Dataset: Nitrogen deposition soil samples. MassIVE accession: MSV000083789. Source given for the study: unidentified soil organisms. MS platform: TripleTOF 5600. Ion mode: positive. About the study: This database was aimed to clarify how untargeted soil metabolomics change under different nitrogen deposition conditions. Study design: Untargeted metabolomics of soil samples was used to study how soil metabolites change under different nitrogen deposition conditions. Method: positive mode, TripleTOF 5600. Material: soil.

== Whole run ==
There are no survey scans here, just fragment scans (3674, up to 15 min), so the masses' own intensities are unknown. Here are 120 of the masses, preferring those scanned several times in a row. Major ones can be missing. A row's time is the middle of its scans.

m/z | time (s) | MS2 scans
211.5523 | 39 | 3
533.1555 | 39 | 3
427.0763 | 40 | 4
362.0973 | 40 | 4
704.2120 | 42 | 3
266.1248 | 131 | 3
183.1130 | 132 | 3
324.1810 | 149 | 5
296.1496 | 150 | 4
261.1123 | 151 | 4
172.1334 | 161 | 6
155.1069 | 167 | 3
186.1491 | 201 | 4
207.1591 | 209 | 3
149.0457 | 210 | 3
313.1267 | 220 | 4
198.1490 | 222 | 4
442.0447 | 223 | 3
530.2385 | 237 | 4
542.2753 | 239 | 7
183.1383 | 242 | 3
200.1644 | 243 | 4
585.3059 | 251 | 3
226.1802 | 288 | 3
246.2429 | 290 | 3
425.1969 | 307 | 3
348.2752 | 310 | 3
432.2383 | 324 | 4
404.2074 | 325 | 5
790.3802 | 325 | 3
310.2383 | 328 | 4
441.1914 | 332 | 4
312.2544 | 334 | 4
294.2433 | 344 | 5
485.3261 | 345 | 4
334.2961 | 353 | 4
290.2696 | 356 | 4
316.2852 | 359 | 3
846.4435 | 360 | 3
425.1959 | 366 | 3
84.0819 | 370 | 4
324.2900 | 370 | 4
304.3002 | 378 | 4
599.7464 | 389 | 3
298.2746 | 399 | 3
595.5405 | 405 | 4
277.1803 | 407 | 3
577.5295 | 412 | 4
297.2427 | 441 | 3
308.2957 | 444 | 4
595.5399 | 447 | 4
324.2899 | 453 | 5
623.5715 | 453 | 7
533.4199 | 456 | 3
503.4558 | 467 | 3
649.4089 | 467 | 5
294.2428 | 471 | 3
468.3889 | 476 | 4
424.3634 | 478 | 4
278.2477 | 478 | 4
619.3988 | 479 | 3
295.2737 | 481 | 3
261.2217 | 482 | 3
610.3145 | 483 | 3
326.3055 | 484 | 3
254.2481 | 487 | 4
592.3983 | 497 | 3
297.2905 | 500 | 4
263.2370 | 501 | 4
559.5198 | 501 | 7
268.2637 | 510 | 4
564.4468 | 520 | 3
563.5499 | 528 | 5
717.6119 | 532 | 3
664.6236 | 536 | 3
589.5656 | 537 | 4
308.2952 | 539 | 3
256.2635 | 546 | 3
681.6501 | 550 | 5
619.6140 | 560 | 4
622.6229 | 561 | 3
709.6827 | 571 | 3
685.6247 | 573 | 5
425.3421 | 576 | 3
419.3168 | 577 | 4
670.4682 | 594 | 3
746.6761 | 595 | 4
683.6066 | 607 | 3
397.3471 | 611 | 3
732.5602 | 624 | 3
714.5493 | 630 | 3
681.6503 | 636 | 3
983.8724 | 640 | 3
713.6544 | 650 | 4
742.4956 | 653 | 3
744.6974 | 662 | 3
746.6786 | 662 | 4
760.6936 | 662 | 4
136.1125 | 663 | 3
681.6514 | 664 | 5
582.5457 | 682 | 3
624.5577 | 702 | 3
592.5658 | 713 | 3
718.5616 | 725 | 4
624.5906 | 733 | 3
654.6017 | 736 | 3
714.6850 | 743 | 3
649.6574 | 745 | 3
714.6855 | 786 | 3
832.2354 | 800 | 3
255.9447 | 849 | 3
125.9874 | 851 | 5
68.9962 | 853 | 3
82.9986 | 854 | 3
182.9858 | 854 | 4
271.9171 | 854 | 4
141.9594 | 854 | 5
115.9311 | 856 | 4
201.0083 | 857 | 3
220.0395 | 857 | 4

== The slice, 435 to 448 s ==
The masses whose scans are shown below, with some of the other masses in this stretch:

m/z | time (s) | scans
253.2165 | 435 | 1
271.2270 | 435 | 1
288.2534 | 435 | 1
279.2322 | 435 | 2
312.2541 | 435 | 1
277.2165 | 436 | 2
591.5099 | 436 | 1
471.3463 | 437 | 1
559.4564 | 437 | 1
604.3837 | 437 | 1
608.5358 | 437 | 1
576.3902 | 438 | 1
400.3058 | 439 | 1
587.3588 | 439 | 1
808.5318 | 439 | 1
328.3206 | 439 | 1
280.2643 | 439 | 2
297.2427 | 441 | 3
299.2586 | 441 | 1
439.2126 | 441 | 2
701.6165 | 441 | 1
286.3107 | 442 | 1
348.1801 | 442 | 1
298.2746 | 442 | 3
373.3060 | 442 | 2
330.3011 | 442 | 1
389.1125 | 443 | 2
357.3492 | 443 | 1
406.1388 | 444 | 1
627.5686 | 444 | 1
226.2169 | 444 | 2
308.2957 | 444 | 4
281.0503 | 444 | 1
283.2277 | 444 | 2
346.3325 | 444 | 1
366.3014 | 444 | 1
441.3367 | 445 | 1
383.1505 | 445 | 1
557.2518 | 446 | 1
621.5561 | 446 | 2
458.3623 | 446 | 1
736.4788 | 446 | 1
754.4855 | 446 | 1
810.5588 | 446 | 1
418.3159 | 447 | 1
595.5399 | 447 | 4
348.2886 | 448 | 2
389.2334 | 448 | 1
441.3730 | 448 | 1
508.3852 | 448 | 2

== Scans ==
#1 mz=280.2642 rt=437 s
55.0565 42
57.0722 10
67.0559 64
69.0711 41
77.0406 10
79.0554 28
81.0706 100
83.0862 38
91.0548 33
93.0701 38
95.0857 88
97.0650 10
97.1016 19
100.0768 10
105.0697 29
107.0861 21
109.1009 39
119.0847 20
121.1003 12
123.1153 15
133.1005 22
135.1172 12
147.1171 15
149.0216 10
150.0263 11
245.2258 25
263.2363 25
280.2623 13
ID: The ion is C18H34NO+. Likely class: Fatty Acyls.
Peaks: 67.0559 C5H7+ | 69.0711 C5H9+ | 79.0554 C6H7+ | 81.0706 C6H9+ | 83.0862 C6H11+ | 91.0548 C7H7+ | 93.0701 C7H9+ | 95.0857 C7H11+ | 97.0650 C6H9O+ | 97.1016 C7H13+ | 100.0768 C5H10NO+ | 105.0697 C8H9+ | 107.0861 C8H11+ | 109.1009 C8H13+ | 119.0847 C9H11+ | 121.1003 C9H13+ | 133.1005 C10H13+ | 135.1172 C10H15+ | 147.1171 C11H15+ | 245.2258 C18H29+ (H2O + NH3 lost) | 263.2363 C18H31O+ (NH3 lost) | 280.2623 precursor

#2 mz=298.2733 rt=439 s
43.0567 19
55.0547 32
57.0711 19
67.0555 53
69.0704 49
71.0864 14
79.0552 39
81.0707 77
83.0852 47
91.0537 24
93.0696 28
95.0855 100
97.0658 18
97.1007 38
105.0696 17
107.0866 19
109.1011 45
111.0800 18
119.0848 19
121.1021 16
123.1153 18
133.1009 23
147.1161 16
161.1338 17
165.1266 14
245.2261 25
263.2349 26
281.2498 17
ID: Ion formula probably C18H36NO2+. This ion alone may not settle the call.
Peaks: 55.0547 C4H7+ | 57.0711 C4H9+ | 67.0555 C5H7+ | 69.0704 C5H9+ | 71.0864 C5H11+ | 79.0552 C6H7+ | 81.0707 C6H9+ | 83.0852 C6H11+ | 91.0537 C7H7+ | 93.0696 C7H9+ | 95.0855 C7H11+ | 97.0658 C6H9O+ | 97.1007 C7H13+ | 105.0696 C8H9+ | 107.0866 C8H11+ | 109.1011 C8H13+ | 111.0800 C7H11O+ | 119.0848 C9H11+ | 121.1021 C9H13+ | 133.1009 C10H13+ | 147.1161 C11H15+ | 161.1338 C12H17+ | 245.2261 C18H29+ (2 H2O + NH3 lost) | 281.2498 C18H33O2+ (NH3 lost)

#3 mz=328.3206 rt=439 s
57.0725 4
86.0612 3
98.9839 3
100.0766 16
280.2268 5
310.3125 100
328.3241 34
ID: C20H42NO2+; most likely C20H41NO2 as [M+H]+. No structure assigned.
Peaks: 100.0766 C5H10NO+ | 310.3125 C20H40NO+ (H2O lost) | 328.3241 precursor

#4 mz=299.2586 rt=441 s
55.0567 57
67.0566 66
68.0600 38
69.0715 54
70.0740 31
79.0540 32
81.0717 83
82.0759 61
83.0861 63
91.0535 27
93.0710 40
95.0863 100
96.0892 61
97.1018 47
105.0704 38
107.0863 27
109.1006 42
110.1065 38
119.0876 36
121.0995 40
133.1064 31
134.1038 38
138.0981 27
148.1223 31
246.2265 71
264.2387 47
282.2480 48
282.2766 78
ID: Ion formula probably C18H35O3+. Much of the strong signal is not assigned to this ion.

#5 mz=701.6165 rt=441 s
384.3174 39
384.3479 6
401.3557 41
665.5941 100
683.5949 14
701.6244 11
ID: C44H81N2O4+; most likely C44H80N2O4 as [M+H]+. No structure assigned. This scan alone may not settle the call.
Peaks: 384.3479 C23H46NO3+ | 401.3557 C26H45N2O+ | 665.5941 C44H77N2O2+ (2 H2O lost) | 701.6244 precursor
Candidates for C44H80N2O4 [M+H]+, with the chance of each: CCCCCCC(O)CCCCCCCCCCC(=O)NCc1cccc(CNC(=O)CCCCCCCCCCC(O)CCCCCC)c1, p=0.39 | CCCCCCC(O)CCCCCCCCCCC(=O)NCc1ccc(CNC(=O)CCCCCCCCCCC(O)CCCCCC)cc1, p=0.03 | other, p=0.58

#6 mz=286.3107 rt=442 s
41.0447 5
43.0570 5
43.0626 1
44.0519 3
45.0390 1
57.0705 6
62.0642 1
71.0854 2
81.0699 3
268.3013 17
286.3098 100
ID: C18H40NO+; most likely C18H39NO as [M+H]+. No structure assigned.
Peaks: 57.0705 C4H9+ | 71.0854 C5H11+ | 81.0699 C6H9+ | 268.3013 C18H38N+ (H2O lost) | 286.3098 precursor

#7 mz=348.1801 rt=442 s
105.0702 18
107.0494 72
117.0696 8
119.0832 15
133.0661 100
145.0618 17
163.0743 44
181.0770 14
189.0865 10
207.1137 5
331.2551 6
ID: C19H26NO5+; most likely C19H22O5 as [M+NH4]+. No structure assigned.
Peaks: 105.0702 C8H9+ | 107.0494 C7H7O+ | 117.0696 C9H9+ | 133.0661 C9H9O+ | 163.0743 C10H11O2+
Candidates for C19H22O5 [M+NH4]+, with the chance of each: OCC(O)COc1ccc(Cc2ccc(OCC3CO3)cc2)cc1, p=0.10 | other, p=0.90

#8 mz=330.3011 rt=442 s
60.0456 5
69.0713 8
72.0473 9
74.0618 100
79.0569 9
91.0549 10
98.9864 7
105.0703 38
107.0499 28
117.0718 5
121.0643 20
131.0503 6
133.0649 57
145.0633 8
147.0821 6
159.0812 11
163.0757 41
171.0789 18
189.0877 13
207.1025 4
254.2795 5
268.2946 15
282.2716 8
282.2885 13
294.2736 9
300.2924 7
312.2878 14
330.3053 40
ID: Ion formula probably C19H40NO3+.
Peaks: 60.0456 C2H6NO+ | 69.0713 C5H9+ | 74.0618 C3H8NO+ | 91.0549 C7H7+ | 105.0703 C8H9+ | 107.0499 C7H7O+ | 121.0643 C8H9O+ | 300.2924 C18H38NO2+ (CH2O lost) | 312.2878 C19H38NO2+ (H2O lost)

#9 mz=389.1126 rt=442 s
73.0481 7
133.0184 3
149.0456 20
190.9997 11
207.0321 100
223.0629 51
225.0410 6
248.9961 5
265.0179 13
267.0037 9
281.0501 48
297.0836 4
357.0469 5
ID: Likely siloxane background ion.

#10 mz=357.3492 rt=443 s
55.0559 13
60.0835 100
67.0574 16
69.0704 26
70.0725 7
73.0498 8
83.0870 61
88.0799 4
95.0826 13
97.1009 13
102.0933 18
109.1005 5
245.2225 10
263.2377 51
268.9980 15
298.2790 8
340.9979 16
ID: Fragments with one fitting formula: 97.1009 C7H13+, 83.0870 C6H11+, 69.0704 C5H9+, 55.0559 C4H7+.

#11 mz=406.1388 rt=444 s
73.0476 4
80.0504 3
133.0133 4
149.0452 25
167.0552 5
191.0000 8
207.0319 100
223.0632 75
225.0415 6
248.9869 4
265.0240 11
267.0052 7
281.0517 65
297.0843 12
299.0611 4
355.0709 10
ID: Likely siloxane background ion.

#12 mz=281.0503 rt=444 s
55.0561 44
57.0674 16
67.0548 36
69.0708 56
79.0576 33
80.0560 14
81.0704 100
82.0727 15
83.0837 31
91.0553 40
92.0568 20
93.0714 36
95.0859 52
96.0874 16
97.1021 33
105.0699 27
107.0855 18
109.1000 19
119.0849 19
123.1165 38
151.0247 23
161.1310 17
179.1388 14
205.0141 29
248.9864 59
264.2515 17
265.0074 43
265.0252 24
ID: Fragments with one fitting formula: 95.0859 C7H11+, 93.0714 C7H9+, 91.0553 C7H7+, 81.0704 C6H9+, 69.0708 C5H9+, 67.0548 C5H7+. Possible markers: 91.0553 (benzyl or tropylium).

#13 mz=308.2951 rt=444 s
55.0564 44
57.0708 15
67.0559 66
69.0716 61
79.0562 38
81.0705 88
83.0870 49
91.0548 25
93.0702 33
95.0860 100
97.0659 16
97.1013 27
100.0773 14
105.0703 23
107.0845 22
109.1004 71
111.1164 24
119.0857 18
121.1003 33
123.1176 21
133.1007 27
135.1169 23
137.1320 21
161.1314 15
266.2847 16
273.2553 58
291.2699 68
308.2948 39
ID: The ion is C20H38NO+.
Peaks: 57.0708 C4H9+ | 67.0559 C5H7+ | 69.0716 C5H9+ | 81.0705 C6H9+ | 83.0870 C6H11+ | 91.0548 C7H7+ | 93.0702 C7H9+ | 95.0860 C7H11+ | 97.0659 C6H9O+ | 97.1013 C7H13+ | 100.0773 C5H10NO+ | 105.0703 C8H9+ | 107.0845 C8H11+ | 109.1004 C8H13+ | 111.1164 C8H15+ | 119.0857 C9H11+ | 121.1003 C9H13+ | 123.1176 C9H15+ | 133.1007 C10H13+ | 135.1169 C10H15+ | 137.1320 C10H17+ | 161.1314 C12H17+ | 266.2847 C18H36N+ (C2H2O lost) | 291.2699 C20H35O+ (NH3 lost) | 308.2948 precursor

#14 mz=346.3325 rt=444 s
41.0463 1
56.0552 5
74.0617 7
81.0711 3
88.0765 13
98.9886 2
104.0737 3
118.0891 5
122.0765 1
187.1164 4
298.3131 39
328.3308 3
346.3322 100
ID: The ion is C20H44NO3+. Likely class: Organonitrogen compounds.
Peaks: 74.0617 C3H8NO+ | 81.0711 C6H9+ | 88.0765 C4H10NO+ | 298.3131 C19H40NO+ (CH4O2 lost) | 346.3322 precursor
Candidates for C20H44NO3 [M]+, with the chance of each: CCCCCCCCCCCCCCCC[N+](O)(CCO)CCO (in silico), p=0.18 | other, p=0.82

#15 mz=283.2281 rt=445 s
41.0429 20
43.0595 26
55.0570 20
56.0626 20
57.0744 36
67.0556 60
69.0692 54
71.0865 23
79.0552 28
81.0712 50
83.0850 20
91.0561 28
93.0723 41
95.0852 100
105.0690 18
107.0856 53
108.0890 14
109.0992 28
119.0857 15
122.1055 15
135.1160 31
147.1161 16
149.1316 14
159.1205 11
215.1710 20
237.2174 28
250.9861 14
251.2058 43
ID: The ion is C17H31O3+.
Peaks: 67.0556 C5H7+ | 69.0692 C5H9+ | 71.0865 C5H11+ | 79.0552 C6H7+ | 81.0712 C6H9+ | 83.0850 C6H11+ | 95.0852 C7H11+ | 105.0690 C8H9+ | 107.0856 C8H11+ | 119.0857 C9H11+ | 135.1160 C10H15+ | 147.1161 C11H15+ | 149.1316 C11H17+

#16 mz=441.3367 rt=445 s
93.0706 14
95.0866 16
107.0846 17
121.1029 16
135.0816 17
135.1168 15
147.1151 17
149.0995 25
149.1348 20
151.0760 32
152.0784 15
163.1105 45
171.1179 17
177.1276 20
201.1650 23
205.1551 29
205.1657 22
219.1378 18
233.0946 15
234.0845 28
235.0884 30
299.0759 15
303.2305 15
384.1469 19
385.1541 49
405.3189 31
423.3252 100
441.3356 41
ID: Ion formula probably C29H45O3+.

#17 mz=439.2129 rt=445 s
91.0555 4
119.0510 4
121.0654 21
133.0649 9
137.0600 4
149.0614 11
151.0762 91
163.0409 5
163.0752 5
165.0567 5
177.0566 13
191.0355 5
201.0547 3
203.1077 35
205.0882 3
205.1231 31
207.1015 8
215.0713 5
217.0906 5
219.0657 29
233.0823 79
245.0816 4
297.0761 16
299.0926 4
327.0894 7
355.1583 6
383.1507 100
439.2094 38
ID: C26H31O6+; most likely C26H30O6 as [M+H]+. No structure assigned.
Peaks: 91.0555 C7H7+ | 121.0654 C8H9O+ | 133.0649 C9H9O+ | 137.0600 C8H9O2+ | 149.0614 C9H9O2+ | 151.0762 C9H11O2+ | 163.0409 C9H7O3+ | 163.0752 C10H11O2+ | 177.0566 C10H9O3+ | 191.0355 C10H7O4+ | 203.1077 C13H15O2+ | 205.1231 C13H17O2+ | 207.1015 C12H15O3+ | 215.0713 C13H11O3+ | 219.0657 C12H11O4+ | 233.0823 C13H13O4+ | 297.0761 C17H13O5+ | 299.0926 C17H15O5+ | 327.0894 C18H15O6+ | 355.1583 C21H23O5+ (C5H8O lost) | 383.1507 C22H23O6+ (C4H8 lost) | 439.2094 precursor

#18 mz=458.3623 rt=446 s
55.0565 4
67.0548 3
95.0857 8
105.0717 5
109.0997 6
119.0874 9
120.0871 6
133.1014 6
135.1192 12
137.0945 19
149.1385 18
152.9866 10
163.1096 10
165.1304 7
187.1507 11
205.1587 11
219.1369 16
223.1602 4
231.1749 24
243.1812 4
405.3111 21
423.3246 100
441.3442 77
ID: Ion formula probably C29H48NO3+.

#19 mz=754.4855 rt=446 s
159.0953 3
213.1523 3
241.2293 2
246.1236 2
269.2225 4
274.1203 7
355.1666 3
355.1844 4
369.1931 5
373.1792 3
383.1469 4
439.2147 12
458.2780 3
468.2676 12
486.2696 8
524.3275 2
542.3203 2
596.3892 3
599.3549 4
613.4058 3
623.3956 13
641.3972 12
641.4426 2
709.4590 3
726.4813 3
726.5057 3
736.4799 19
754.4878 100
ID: Mass differences fit H2O to 736.4799.

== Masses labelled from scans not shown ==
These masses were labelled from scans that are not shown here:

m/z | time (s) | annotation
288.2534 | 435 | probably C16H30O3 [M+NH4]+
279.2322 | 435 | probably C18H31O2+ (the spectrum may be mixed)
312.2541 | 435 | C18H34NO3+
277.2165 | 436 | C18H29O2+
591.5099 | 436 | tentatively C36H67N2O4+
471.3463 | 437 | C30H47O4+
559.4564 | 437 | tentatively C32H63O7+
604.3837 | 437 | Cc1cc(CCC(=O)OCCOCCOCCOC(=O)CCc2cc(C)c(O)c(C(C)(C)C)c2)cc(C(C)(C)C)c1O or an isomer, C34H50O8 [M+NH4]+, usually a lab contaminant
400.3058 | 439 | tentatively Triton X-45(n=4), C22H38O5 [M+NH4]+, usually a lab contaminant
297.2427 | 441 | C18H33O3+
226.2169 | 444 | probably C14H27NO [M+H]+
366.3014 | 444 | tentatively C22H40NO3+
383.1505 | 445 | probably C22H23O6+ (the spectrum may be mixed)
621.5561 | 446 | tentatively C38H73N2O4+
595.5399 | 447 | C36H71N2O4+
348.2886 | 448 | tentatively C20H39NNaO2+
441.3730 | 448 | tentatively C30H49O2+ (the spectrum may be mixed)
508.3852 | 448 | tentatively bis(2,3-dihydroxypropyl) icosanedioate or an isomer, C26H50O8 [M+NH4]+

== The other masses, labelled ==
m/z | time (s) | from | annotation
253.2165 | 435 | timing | probably [M+H-H2O]+ of the molecule that gives 288.2534 (C16H30O3)
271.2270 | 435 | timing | probably [M+H]+ of the molecule that gives 288.2534 (C16H30O3)
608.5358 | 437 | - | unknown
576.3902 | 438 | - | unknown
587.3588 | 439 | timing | probably [M+H]+ of the molecule that gives 604.3837 (C34H50O8), usually a lab contaminant
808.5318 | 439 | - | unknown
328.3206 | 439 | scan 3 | probably C20H41NO2 [M+H]+
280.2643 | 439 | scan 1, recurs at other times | C18H34NO+ (perhaps background, or a peak's tail)
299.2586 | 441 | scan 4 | tentatively C18H35O3+ (the spectrum may be mixed)
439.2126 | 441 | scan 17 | probably C26H30O6 [M+H]+
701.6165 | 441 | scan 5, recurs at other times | probably C44H80N2O4 [M+H]+ (perhaps background, or a peak's tail)
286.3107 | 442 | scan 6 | probably C18H39NO [M+H]+
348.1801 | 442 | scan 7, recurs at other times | probably C19H22O5 [M+NH4]+ (perhaps background, or a peak's tail)
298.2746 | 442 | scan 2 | tentatively C18H36NO2+
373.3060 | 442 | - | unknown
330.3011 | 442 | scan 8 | tentatively C19H40NO3+
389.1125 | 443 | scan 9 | probably a siloxane background ion
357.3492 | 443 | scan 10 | unknown
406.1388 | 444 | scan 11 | probably a siloxane background ion
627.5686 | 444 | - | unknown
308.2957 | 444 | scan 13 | C20H38NO+
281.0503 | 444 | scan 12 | unknown
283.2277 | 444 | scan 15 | C17H31O3+
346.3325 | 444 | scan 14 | C20H44NO3+
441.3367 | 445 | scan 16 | tentatively C29H45O3+
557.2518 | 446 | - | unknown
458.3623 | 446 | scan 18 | tentatively C29H48NO3+
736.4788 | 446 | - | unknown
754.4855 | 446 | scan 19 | unknown
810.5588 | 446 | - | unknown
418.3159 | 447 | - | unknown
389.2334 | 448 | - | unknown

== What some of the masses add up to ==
- At 435 s, 3 masses probably come from one molecule, C16H30O3: 288.2534 [M+NH4]+, 271.2270 [M+H]+ and 253.2165 [M+H-H2O]+.
- At 437 s, 2 masses probably come from one molecule, Cc1cc(CCC(=O)OCCOCCOCCOC(=O)CCc2cc(C)c(O)c(C(C)(C)C)c2)cc(C(C)(C)C)c1O or an isomer (C34H50O8), usually a lab contaminant: 604.3837 [M+NH4]+ and 587.3588 [M+H]+.